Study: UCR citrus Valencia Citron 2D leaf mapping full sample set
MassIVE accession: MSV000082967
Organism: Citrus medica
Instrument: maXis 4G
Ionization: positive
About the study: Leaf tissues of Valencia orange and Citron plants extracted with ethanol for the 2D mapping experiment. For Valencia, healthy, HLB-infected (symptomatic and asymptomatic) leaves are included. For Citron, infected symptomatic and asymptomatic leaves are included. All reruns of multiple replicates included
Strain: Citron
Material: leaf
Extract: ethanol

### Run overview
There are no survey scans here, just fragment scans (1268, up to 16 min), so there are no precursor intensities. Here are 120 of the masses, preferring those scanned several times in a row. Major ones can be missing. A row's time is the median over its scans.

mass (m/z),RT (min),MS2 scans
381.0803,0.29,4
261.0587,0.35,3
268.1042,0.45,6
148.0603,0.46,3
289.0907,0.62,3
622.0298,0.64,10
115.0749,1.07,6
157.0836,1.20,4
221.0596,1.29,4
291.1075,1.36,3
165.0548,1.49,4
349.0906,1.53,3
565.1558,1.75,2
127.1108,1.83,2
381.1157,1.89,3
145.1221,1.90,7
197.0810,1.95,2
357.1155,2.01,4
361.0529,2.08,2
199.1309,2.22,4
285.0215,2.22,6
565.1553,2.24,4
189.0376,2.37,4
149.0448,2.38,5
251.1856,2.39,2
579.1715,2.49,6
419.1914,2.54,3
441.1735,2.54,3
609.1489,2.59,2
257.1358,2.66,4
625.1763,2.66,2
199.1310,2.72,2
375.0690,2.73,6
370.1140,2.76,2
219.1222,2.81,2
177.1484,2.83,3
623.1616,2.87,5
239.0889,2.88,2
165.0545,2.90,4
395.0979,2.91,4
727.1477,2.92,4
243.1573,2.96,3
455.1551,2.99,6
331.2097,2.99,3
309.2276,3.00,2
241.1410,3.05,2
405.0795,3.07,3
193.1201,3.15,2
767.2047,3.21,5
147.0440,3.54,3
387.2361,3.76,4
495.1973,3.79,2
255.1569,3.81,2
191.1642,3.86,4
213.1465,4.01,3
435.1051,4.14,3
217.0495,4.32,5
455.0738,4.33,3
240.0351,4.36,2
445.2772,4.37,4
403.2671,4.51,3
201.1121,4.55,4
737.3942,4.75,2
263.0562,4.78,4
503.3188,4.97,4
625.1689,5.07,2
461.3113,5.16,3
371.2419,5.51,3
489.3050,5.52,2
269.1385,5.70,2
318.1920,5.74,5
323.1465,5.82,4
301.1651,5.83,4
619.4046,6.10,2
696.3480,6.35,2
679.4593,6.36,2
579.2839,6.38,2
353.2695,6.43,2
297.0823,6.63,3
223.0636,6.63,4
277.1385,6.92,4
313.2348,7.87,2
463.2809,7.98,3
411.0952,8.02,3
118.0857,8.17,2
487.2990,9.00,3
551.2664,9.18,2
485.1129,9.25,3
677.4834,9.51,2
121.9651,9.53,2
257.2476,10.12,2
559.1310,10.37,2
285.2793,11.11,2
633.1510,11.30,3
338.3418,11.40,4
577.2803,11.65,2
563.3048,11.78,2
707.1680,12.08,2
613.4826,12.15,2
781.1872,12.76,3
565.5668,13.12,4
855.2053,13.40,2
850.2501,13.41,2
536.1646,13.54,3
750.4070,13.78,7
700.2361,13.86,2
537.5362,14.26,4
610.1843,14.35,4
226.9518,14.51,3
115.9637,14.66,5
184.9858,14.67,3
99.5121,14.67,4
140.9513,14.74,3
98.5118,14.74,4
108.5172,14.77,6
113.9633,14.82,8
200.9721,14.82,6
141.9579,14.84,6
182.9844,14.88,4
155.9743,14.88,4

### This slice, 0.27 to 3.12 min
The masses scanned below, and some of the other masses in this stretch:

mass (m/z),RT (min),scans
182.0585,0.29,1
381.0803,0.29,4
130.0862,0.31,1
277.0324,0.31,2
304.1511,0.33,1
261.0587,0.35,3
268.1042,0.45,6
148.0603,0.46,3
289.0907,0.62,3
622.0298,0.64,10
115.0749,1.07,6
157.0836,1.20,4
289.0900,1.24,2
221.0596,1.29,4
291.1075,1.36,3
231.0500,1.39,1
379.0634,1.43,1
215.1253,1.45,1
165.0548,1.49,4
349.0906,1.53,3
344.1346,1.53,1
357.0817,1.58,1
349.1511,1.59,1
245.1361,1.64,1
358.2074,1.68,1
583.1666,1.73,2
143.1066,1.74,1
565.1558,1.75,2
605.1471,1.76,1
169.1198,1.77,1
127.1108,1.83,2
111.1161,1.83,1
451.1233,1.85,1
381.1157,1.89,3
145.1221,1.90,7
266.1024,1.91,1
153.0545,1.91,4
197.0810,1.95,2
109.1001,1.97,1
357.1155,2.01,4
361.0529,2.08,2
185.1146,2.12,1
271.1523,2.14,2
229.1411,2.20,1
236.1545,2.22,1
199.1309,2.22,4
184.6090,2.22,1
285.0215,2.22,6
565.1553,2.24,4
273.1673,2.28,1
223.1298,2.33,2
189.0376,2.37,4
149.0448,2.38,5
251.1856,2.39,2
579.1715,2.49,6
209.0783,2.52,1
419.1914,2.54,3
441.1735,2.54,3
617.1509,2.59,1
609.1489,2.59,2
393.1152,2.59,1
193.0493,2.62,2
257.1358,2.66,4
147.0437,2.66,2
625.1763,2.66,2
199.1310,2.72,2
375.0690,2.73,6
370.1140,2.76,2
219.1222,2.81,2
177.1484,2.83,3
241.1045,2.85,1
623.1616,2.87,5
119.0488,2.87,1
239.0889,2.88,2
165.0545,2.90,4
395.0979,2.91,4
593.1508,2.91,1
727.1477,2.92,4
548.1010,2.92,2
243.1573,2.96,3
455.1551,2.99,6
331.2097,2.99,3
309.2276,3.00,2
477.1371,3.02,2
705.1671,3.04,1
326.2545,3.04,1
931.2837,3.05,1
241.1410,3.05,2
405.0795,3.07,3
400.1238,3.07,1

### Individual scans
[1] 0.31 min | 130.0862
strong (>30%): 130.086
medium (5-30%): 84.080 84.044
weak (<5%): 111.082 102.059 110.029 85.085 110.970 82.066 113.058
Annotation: C6H12NO2+; most likely C6H11NO2 as [M+H]+. No structure assigned. This scan alone may not settle the call.
Peaks:
- 82.066: C5H8N+ loss of CH4O2
- 84.044: C4H6NO+ loss of C2H6O
- 84.080: C5H10N+ loss of CH2O2
- 113.058: C6H9O2+ loss of NH3
- 130.086: C6H12NO2+ (precursor)
Structure candidates for C6H11NO2 [M+H]+, most likely first:
- Pipecolic acid, O=C(O)C1CCCCN1, p=16%
- 2-imino-3-methylpentanoic acid, CCC(C)C(=N)C(=O)O, p=3%
- 2-iminohexanoic acid, CCCCC(=N)C(=O)O, p=3%
- other, p=78%

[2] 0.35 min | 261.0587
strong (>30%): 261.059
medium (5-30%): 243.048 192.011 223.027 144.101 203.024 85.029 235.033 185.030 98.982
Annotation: Best ion formula, uncertain: C8H14NaO8+. This scan alone may not settle the call.

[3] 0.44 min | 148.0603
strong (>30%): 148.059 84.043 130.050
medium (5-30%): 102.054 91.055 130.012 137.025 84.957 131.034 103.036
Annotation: Likely glutamic acid, NC(CCC(=O)O)C(=O)O (C5H9NO4, [M+H]+). Likely class: Carboxylic acids and derivatives.
Peaks:
- 84.043: C4H6NO+ loss of CH2O2 + H2O
- 102.054: C4H8NO2+ loss of CH2O2
- 130.050: C5H8NO3+ loss of H2O
- 131.034: C5H7O4+ loss of NH3
- 148.059: C5H10NO4+ (precursor)
Structure candidates for C5H9NO4 [M+H]+, most likely first:
- glutamic acid, NC(CCC(=O)O)C(=O)O, p=83%
- other, p=17%

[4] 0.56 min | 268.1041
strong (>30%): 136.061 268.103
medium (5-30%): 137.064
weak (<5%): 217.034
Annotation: C10H14N5O4+; most likely C10H13N5O4 as [M+H]+. No structure assigned.
Peaks:
- 136.061: C5H6N5+
- 268.103: C10H14N5O4+ (precursor)
Structure candidates for C10H13N5O4 [M+H]+, most likely first:
- Adenosine, Nc1ncnc2c1ncn2C1OC(CO)C(O)C1O, p=18%
- other, p=82%

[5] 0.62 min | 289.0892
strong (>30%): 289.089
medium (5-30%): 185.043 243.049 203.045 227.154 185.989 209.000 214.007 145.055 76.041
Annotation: Best ion formula, uncertain: C10H18NaO8+. This scan alone may not settle the call.

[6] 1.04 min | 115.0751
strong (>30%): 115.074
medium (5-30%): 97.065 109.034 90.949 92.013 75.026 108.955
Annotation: C6H11O2+; most likely C6H10O2 as [M+H]+. No structure assigned.

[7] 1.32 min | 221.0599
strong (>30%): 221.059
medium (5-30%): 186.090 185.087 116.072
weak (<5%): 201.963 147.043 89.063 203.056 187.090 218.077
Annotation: Ion formula C10H10ClN4+; adduct and structure open. This scan alone may not settle the call.

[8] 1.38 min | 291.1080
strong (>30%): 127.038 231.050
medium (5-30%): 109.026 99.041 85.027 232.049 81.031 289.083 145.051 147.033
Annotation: Best ion formula, uncertain: C12H19O8+. This scan alone may not settle the call.
Peaks:
- 85.027: C4H5O2+
- 127.038: C6H7O3+
- 231.050: C9H11O7+ loss of C3H8O

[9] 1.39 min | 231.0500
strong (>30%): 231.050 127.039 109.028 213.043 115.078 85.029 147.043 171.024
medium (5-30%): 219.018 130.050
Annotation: Best ion formula, uncertain: C9H11O7+. This scan alone may not settle the call.

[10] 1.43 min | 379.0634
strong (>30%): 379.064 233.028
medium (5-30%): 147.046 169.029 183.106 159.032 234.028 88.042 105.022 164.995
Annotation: Best ion formula, uncertain: C15H16NaO10+. This scan alone may not settle the call.

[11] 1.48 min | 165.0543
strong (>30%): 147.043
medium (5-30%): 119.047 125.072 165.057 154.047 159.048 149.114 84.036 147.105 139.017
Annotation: Ion formula C9H9O3+; adduct and structure open.
Peaks:
- 147.043: C9H7O2+ loss of H2O

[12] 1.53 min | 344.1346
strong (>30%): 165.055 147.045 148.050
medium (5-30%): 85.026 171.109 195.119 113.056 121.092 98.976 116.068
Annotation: C15H22NO8+; most likely C15H18O8 as [M+NH4]+. No structure assigned. This scan alone may not settle the call.
Peaks:
- 147.045: C9H7O2+
- 165.055: C9H9O3+

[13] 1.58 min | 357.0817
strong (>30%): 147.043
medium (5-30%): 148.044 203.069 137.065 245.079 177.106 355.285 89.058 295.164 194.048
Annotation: Likely Coumaroyl + C6H9O8, O=C(C=Cc1ccc(O)cc1)OC(C(=O)O)C(O)C(O)C(O)C(=O)O (C15H16O10, [M+H]+). This scan alone may not settle the call.
Peaks:
- 89.058: C4H9O2+
- 147.043: C9H7O2+ coumaroyl acylium
- 203.069: C12H11O3+
- 245.079: C14H13O4+
Structure candidates for C15H16O10 [M+H]+, most likely first:
- Coumaroyl + C6H9O8, O=C(C=Cc1ccc(O)cc1)OC(C(=O)O)C(O)C(O)C(O)C(=O)O, p=75%
- other, p=25%

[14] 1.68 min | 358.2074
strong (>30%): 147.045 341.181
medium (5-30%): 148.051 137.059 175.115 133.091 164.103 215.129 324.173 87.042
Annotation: Losses from the precursor: NH3 to 341.181. No formula scored well. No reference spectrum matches.

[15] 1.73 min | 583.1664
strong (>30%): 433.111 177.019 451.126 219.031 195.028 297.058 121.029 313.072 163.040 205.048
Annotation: Best ion formula, uncertain: C26H31O15+.
Peaks:
- 121.029: C7H5O2+
- 163.040: C9H7O3+
- 177.019: C9H5O4+
- 195.028: C9H7O5+
- 205.048: C11H9O4+
- 297.058: C13H13O8+
- 313.072: C17H13O6+
- 433.111: C21H21O10+

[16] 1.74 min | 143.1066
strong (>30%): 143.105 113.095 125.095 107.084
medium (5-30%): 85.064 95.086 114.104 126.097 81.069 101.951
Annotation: C8H15O2+; most likely C8H14O2 as [M+H]+. No structure assigned. This scan alone may not settle the call.
Peaks:
- 81.069: C6H9+ loss of C2H6O2
- 85.064: C5H9O+ loss of C3H6O
- 95.086: C7H11+ loss of CH4O2
- 113.095: C7H13O+ loss of CH2O
- 125.095: C8H13O+ loss of H2O
- 143.105: C8H15O2+ (precursor)

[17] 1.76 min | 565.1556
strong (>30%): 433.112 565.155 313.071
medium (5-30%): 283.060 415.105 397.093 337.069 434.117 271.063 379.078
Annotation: C26H29O14+; most likely C26H28O14 as [M+H]+. No structure assigned. Likely class: Flavonoids.
Peaks:
- 283.060: C16H11O5+
- 313.071: C17H13O6+
- 337.069: C19H13O6+
- 397.093: C21H17O8+
- 433.112: C21H21O10+
- 565.155: C26H29O14+ (precursor)
Structure candidates for C26H28O14 [M+H]+, most likely first:
- Isovitexin 2''-O-arabinoside, O=c1cc(-c2ccc(O)cc2)oc2cc(O)c(C3OC(CO)C(O)C(O)C3OC3OCC(O)C(O)C3O)c(O)c12, p=10%
- O=c1cc(-c2ccc(O)cc2)oc2c(C3OC(CO)C(O)C(O)C3OC3OCC(O)C(O)C3O)c(O)cc(O)c12, p=6%
- O=c1cc(-c2ccc(O)cc2)oc2c(C3OC(CO)C(O)C(O)C3OC3OC(CO)C(O)C3O)c(O)cc(O)c12, p=4%
- other, p=80%

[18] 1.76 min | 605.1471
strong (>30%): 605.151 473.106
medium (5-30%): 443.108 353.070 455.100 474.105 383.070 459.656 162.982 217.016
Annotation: Best ion formula, uncertain: C26H30NaO15+.
Peaks:
- 383.070: C18H16NaO8+
- 605.151: C26H30NaO15+ (precursor)

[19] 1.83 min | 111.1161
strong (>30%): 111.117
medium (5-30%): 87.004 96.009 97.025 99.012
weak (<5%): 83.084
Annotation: Best ion formula, uncertain: C8H15+. This scan alone may not settle the call.

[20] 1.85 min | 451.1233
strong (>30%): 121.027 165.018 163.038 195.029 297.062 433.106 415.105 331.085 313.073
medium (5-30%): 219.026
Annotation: C21H23O11+; most likely C21H22O11 as [M+H]+. No structure assigned.
Peaks:
- 121.027: C7H5O2+
- 163.038: C9H7O3+
- 165.018: C8H5O4+
- 195.029: C9H7O5+
- 313.073: C10H17O11+
Structure candidates for C21H22O11 [M+H]+, most likely first:
- 6C-glucosyl-2-hydroxynaringenin, O=C(CC(=O)c1c(O)cc(O)c(C2OC(CO)C(O)C(O)C2O)c1O)c1ccc(O)cc1, p=44%
- O=C1CC(O)(c2ccc(O)cc2)Oc2c1c(O)cc(O)c2C1OC(CO)C(O)C(O)C1O, p=16%
- other, p=40%

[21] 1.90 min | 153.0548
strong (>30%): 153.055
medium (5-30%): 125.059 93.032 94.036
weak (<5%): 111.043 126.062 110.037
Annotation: [M+H]+ of C8H8O3: Vanillin, COc1cc(C=O)ccc1O.
Peaks:
- 93.032: C6H5O+ loss of C2H4O2
- 111.043: C6H7O2+ loss of C2H2O
- 125.059: C7H9O2+ loss of CO
- 153.055: C8H9O3+ (precursor)
Structure candidates for C8H8O3 [M+H]+, most likely first:
- Vanillin, COc1cc(C=O)ccc1O, p=95%
- other, p=5%

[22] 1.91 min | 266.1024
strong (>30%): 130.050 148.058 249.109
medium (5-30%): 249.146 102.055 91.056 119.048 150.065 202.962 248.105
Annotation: C13H16NO5+; most likely C13H15NO5 as [M+H]+. No structure assigned. Much of the strong signal is not assigned to this ion.

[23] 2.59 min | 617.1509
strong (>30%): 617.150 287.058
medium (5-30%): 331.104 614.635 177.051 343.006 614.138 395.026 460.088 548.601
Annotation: [M+Na]+ of C27H30O15; a weak lead is kaempferol-3-O-rutinoside, CC1OC(OCC2OC(Oc3c(-c4ccc(O)cc4)oc4cc(O)cc(O)c4c3=O)C(O)C(O)C2O)C(O)C(O)C1O or something close to it. This scan alone may not settle the call.
Peaks:
- 177.051: C8H10NaO3+
- 287.058: C8H15O11+
- 331.104: C14H19O9+
- 395.026: C16H11O12+
- 617.150: C27H30NaO15+ (precursor)
Structure candidates for C27H30O15 [M+Na]+, most likely first:
- kaempferol-3-O-rutinoside, CC1OC(OCC2OC(Oc3c(-c4ccc(O)cc4)oc4cc(O)cc(O)c4c3=O)C(O)C(O)C2O)C(O)C(O)C1O, p=26%
- CC1OC(OC2C(CO)OC(Oc3cc(O)c4c(=O)c(-c5ccc(O)c(O)c5)coc4c3)C(O)C2O)C(O)C(O)C1O, p=4%
- CC1OC(OC2C(Oc3c(-c4ccc(O)c(O)c4)oc4cccc(O)c4c3=O)OC(CO)C(O)C2O)C(O)C(O)C1O, p=3%
- Veronicastroside, CC1OC(OC2C(Oc3cc(O)c4c(=O)cc(-c5ccc(O)c(O)c5)oc4c3)OC(CO)C(O)C2O)C(O)C(O)C1O, p=3%
- other, p=64%

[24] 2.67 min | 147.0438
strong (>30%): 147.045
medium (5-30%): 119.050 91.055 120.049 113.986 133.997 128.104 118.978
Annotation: Ion formula C9H7O2+; adduct and structure open. This scan alone may not settle the call.
Peaks:
- 91.055: C7H7+ loss of C2O2
- 119.050: C8H7O+ loss of CO
- 147.045: C9H7O2+ (precursor)

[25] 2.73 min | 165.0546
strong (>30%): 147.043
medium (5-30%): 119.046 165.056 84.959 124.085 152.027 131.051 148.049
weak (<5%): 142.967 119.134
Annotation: Ion formula C9H9O3+; adduct and structure open. This scan alone may not settle the call.
Peaks:
- 147.043: C9H7O2+ loss of H2O

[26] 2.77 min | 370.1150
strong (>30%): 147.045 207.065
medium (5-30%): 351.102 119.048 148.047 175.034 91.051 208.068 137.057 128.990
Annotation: Best ion formula, uncertain: C16H20NO9+. This scan alone may not settle the call.

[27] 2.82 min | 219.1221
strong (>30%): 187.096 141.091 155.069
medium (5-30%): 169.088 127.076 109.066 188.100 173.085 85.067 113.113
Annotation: C10H19O5+; most likely C10H18O5 as [M+H]+. No structure assigned.
Peaks:
- 109.066: C7H9O+
- 141.091: C8H13O2+ loss of C2H6O3
- 155.069: C8H11O3+
- 187.096: C9H15O4+ loss of CH4O

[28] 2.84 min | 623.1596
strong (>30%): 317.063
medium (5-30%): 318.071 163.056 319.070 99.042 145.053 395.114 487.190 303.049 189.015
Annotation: C28H31O16+; most likely C28H30O16 as [M+H]+. No structure assigned.
Peaks:
- 303.049: C15H11O7+
- 317.063: C16H13O7+

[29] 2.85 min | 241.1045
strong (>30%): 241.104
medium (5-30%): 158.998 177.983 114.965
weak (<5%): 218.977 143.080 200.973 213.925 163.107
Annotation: Appears at about the same time as scan 27, and together they fit one molecule, C10H18O5, as [M+H]+ there and [M+Na]+ here. The ion is then C10H18NaO5+.

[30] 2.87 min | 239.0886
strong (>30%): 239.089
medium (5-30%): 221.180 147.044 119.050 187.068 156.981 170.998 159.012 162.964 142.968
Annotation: Ion formula C10H16NaO5+; adduct and structure open. Another ion of the same compound would help confirm this.

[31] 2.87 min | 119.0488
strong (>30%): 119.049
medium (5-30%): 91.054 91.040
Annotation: C8H7O+; most likely C8H6O as [M+H]+. No structure assigned. This scan alone may not settle the call.
Peaks:
- 91.054: C7H7+ loss of CO
- 119.049: C8H7O+ (precursor)
Structure candidates, most likely first:
- Phenylacetic acid, O=C(O)Cc1ccccc1 as [M+H-H2O]+, p=15%
- 2-methylbicyclo[4.1.0]hepta-1,3,5-trien-7-one, Cc1cccc2c(=O)c12 as [M+H]+, p=3%
- other, p=82%

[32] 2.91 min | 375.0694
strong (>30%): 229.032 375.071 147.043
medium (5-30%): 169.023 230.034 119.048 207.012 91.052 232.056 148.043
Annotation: C16H16NaO9+; most likely C16H16O9 as [M+Na]+. No structure assigned.
Peaks:
- 119.048: C8H7O+
- 147.043: C9H7O2+
- 229.032: C7H10NaO7+
- 375.071: C16H16NaO9+ (precursor)
Structure candidates for C16H16O9 [M+Na]+, most likely first:
- COC(=O)C(CC(=O)O)C(OC(=O)C=Cc1ccc(O)cc1)C(=O)O (in silico), p=10%
- COC(=O)CC(C(=O)O)C(OC(=O)C=Cc1ccc(O)cc1)C(=O)O, p=9%
- other, p=81%

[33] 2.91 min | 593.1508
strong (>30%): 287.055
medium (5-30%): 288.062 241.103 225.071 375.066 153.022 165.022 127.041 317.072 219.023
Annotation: C27H29O15+; most likely C27H28O15 as [M+H]+. No structure assigned.
Peaks:
- 287.055: C15H11O6+
- 317.072: C9H17O12+

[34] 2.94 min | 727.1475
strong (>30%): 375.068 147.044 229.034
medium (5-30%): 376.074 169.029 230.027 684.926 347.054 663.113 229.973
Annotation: Best ion formula, uncertain: C32H32NaO18+.
Peaks:
- 147.044: C9H7O2+
- 229.034: C9H9O7+

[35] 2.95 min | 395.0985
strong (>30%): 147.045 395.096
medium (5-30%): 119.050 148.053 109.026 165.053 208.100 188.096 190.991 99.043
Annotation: C18H19O10+; most likely C18H20O11 as [M+H-H2O]+. No structure assigned. This scan alone may not settle the call.
Peaks:
- 99.043: C5H7O2+
- 119.050: C8H7O+
- 147.045: C9H7O2+
- 165.053: C9H9O3+
- 395.096: C18H19O10+ (precursor)

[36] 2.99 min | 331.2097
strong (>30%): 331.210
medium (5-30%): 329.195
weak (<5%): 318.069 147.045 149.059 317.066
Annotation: Best ion formula, uncertain: C15H32NaO6+. Another ion of the same compound would help confirm this.

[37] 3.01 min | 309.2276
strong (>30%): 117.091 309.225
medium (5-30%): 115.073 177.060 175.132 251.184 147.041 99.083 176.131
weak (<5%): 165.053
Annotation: C15H33O6+; most likely C15H32O6 as [M+H]+. No structure assigned. This scan alone may not settle the call.
Peaks:
- 117.091: C6H13O2+
- 175.132: C9H19O3+
- 251.184: C12H27O5+ loss of C3H6O
- 309.225: C15H33O6+ (precursor)
Structure candidates for C15H32O6 [M+H]+, most likely first:
- PPG (5), CC(O)COC(C)COC(C)COC(C)COC(C)CO, p=16%
- CC(O)COC(C)COCC(C)OCC(C)OCC(C)O, p=4%
- other, p=80%

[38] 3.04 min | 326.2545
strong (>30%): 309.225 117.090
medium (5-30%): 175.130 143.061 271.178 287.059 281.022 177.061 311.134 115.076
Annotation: Elutes with scan 37, and together they fit one molecule, C15H32O6, as [M+H]+ there and [M+NH4]+ here. [M+NH4]+ of C15H32O6; a weak lead is PPG (5), CC(O)COC(C)COC(C)COC(C)COC(C)CO or something close to it. This scan alone may not settle the call.
Peaks:
- 115.076: C6H11O2+
- 117.090: C6H13O2+
- 309.225: C15H33O6+ loss of NH3
Structure candidates for C15H32O6 [M+NH4]+, most likely first:
- PPG (5), CC(O)COC(C)COC(C)COC(C)COC(C)CO, p=28%
- other, p=72%

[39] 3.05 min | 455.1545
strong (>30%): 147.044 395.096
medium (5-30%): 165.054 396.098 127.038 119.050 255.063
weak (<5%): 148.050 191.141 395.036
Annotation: C21H27O11+; most likely C21H26O11 as [M+H]+. No structure assigned.
Peaks:
- 119.050: C8H7O+
- 127.038: C6H7O3+
- 147.044: C9H7O2+
- 165.054: C9H9O3+
- 395.096: C18H19O10+ loss of C3H8O

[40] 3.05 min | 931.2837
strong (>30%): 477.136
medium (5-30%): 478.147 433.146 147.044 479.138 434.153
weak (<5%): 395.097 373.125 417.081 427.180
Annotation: Comes out with scan 39, and the two masses fit one molecule, C21H26O11, as [M+H]+ there and [2M+Na]+ here. From this scan alone: Best ion formula, uncertain: C44H51O22+.
Peaks:
- 147.044: C9H7O2+
- 395.097: C18H19O10+
- 433.146: C22H25O9+

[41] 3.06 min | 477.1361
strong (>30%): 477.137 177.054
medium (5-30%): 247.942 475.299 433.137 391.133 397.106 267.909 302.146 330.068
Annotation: Appears at about the same time as scan 39, and the two masses fit one molecule, C21H26O11, as [M+H]+ there and [M+Na]+ here. The ion is then C21H26NaO11+.

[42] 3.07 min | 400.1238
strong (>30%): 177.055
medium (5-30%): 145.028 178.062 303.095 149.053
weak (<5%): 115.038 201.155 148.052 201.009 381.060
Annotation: C17H22NO10+; most likely C17H18O10 as [M+NH4]+. No structure assigned.
Peaks:
- 145.028: C9H5O2+
- 177.055: C10H9O3+
Structure candidates for C17H18O10 [M+NH4]+, most likely first:
- COC(=O)C(O)C1OC(=O)C(O)C1OC(=O)C=Cc1ccc(O)c(OC)c1, p=10%
- COC(=O)C(CC(=O)O)C(OC(=O)C=Cc1ccc(O)c(OC)c1)C(=O)O (in silico), p=3%
- other, p=87%

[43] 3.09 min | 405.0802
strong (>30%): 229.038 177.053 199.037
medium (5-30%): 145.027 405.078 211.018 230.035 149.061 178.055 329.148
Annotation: Comes out with scan 42, and together they fit one molecule, C17H18O10, as [M+NH4]+ there and [M+Na]+ here. That would make the ion C17H18NaO10+.
Peaks:
- 145.027: C7H6NaO2+
- 177.053: C10H9O3+
- 405.078: C17H18NaO10+ (precursor)

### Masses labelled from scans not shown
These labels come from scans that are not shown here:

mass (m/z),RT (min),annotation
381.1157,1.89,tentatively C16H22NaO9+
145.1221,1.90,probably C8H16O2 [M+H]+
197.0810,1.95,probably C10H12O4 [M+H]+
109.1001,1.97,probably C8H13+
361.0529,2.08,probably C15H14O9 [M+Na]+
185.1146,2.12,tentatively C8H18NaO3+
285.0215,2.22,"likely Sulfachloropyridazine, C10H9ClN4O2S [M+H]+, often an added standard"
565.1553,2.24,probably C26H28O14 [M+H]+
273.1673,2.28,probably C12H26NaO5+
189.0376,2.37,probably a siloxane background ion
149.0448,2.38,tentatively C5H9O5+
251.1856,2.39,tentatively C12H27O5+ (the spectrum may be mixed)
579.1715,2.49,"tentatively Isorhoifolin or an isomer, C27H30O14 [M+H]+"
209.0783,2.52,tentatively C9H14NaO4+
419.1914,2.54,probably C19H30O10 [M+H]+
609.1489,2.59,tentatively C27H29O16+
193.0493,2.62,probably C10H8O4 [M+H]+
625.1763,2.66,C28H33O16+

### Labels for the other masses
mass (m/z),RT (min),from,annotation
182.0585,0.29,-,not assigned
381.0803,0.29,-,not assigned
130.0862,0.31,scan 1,probably C6H11NO2 [M+H]+
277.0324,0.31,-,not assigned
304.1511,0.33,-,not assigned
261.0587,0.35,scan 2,tentatively C8H14NaO8+
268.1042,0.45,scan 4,probably C10H13N5O4 [M+H]+
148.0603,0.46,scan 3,"likely glutamic acid, C5H9NO4 [M+H]+"
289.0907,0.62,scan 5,tentatively C10H18NaO8+
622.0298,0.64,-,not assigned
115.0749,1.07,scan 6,probably C6H10O2 [M+H]+
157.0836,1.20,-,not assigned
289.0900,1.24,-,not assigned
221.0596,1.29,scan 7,probably C10H10ClN4+
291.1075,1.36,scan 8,tentatively C12H19O8+
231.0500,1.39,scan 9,tentatively C9H11O7+
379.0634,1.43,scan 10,tentatively C15H16NaO10+
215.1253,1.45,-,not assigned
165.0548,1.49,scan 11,C9H9O3+
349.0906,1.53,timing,probably [M+Na]+ of the molecule that gives 344.1346 (C15H18O8)
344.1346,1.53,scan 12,probably C15H18O8 [M+NH4]+
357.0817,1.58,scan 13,"likely Coumaroyl + C6H9O8, C15H16O10 [M+H]+"
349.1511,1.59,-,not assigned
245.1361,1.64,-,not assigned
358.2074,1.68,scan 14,not assigned
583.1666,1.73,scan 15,tentatively C26H31O15+
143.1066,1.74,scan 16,probably C8H14O2 [M+H]+
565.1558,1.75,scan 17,probably C26H28O14 [M+H]+
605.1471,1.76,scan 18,tentatively C26H30NaO15+
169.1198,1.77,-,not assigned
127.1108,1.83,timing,probably [M+H-H2O]+ of the molecule that gives 145.1221 (C8H16O2)
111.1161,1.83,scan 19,tentatively C8H15+
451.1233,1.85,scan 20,probably C21H22O11 [M+H]+
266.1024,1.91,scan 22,probably C13H15NO5 [M+H]+ (the spectrum may be mixed)
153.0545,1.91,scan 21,"Vanillin, C8H8O3 [M+H]+"
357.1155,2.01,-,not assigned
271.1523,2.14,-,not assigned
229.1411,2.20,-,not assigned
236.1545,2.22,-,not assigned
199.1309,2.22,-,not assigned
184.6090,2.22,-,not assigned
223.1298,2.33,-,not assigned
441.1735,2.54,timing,probably [M+Na]+ of the molecule that gives 419.1914 (C19H30O10)
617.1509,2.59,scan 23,"tentatively kaempferol-3-O-rutinoside or an isomer, C27H30O15 [M+Na]+"
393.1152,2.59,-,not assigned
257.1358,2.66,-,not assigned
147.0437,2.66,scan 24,probably C9H7O2+
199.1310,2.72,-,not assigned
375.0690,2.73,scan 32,probably C16H16O9 [M+Na]+
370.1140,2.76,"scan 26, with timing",probably [M+NH4]+ of the molecule that gives 375.0690 (C16H16O9)
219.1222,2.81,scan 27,probably C10H18O5 [M+H]+
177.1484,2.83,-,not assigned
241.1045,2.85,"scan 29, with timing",probably [M+Na]+ of the molecule that gives 219.1222 (C10H18O5)
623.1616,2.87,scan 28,probably C28H30O16 [M+H]+
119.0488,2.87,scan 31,probably C8H6O [M+H]+
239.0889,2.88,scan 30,probably C10H16NaO5+
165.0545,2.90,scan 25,probably C9H9O3+
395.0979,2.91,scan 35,probably C18H20O11 [M+H-H2O]+
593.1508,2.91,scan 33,probably C27H28O15 [M+H]+
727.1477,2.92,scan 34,tentatively C32H32NaO18+
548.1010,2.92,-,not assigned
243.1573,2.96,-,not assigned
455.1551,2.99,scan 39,probably C21H26O11 [M+H]+
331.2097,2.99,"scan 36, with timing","probably [M+Na]+ of the molecule that gives 326.2545 (tentatively PPG (5) or an isomer), usually a lab contaminant"
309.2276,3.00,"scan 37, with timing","probably [M+H]+ of the molecule that gives 326.2545 (tentatively PPG (5) or an isomer), usually a lab contaminant"
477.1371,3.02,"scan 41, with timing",probably [M+Na]+ of the molecule that gives 455.1551 (C21H26O11)
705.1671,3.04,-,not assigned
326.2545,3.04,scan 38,"tentatively PPG (5) or an isomer, C15H32O6 [M+NH4]+, usually a lab contaminant"
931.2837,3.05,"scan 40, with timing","tentatively C44H51O22+, though it may just be [2M+Na]+ of the molecule that gives 455.1551 (C21H26O11)"
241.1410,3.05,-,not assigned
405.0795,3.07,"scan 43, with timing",probably [M+Na]+ of the molecule that gives 400.1238 (C17H18O10)
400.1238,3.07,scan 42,probably C17H18O10 [M+NH4]+

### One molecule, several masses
- At 1.53 min, 2 masses probably come from one molecule, C15H18O8: 344.1346 [M+NH4]+ and 349.0906 [M+Na]+.
- At 1.90 min, 2 masses probably come from one molecule, C8H16O2: 145.1221 [M+H]+ and 127.1108 [M+H-H2O]+.
- At 2.54 min, 2 masses probably come from one molecule, C19H30O10: 419.1914 [M+H]+ and 441.1735 [M+Na]+.
- At 2.73 min, 2 masses probably come from one molecule, C16H16O9: 375.0690 [M+Na]+ and 370.1140 [M+NH4]+.
- At 2.81 min, 2 masses probably come from one molecule, C10H18O5: 219.1222 [M+H]+ and 241.1045 [M+Na]+.
- At 2.99 min, 2 masses probably come from one molecule, C21H26O11: 455.1551 [M+H]+ and 477.1371 [M+Na]+.
- At 3.04 min, 3 masses probably come from one molecule, tentatively PPG (5) or an isomer (C15H32O6), usually a lab contaminant: 326.2545 [M+NH4]+, 309.2276 [M+H]+ and 331.2097 [M+Na]+.
- At 3.07 min, 2 masses probably come from one molecule, C17H18O10: 400.1238 [M+NH4]+ and 405.0795 [M+Na]+.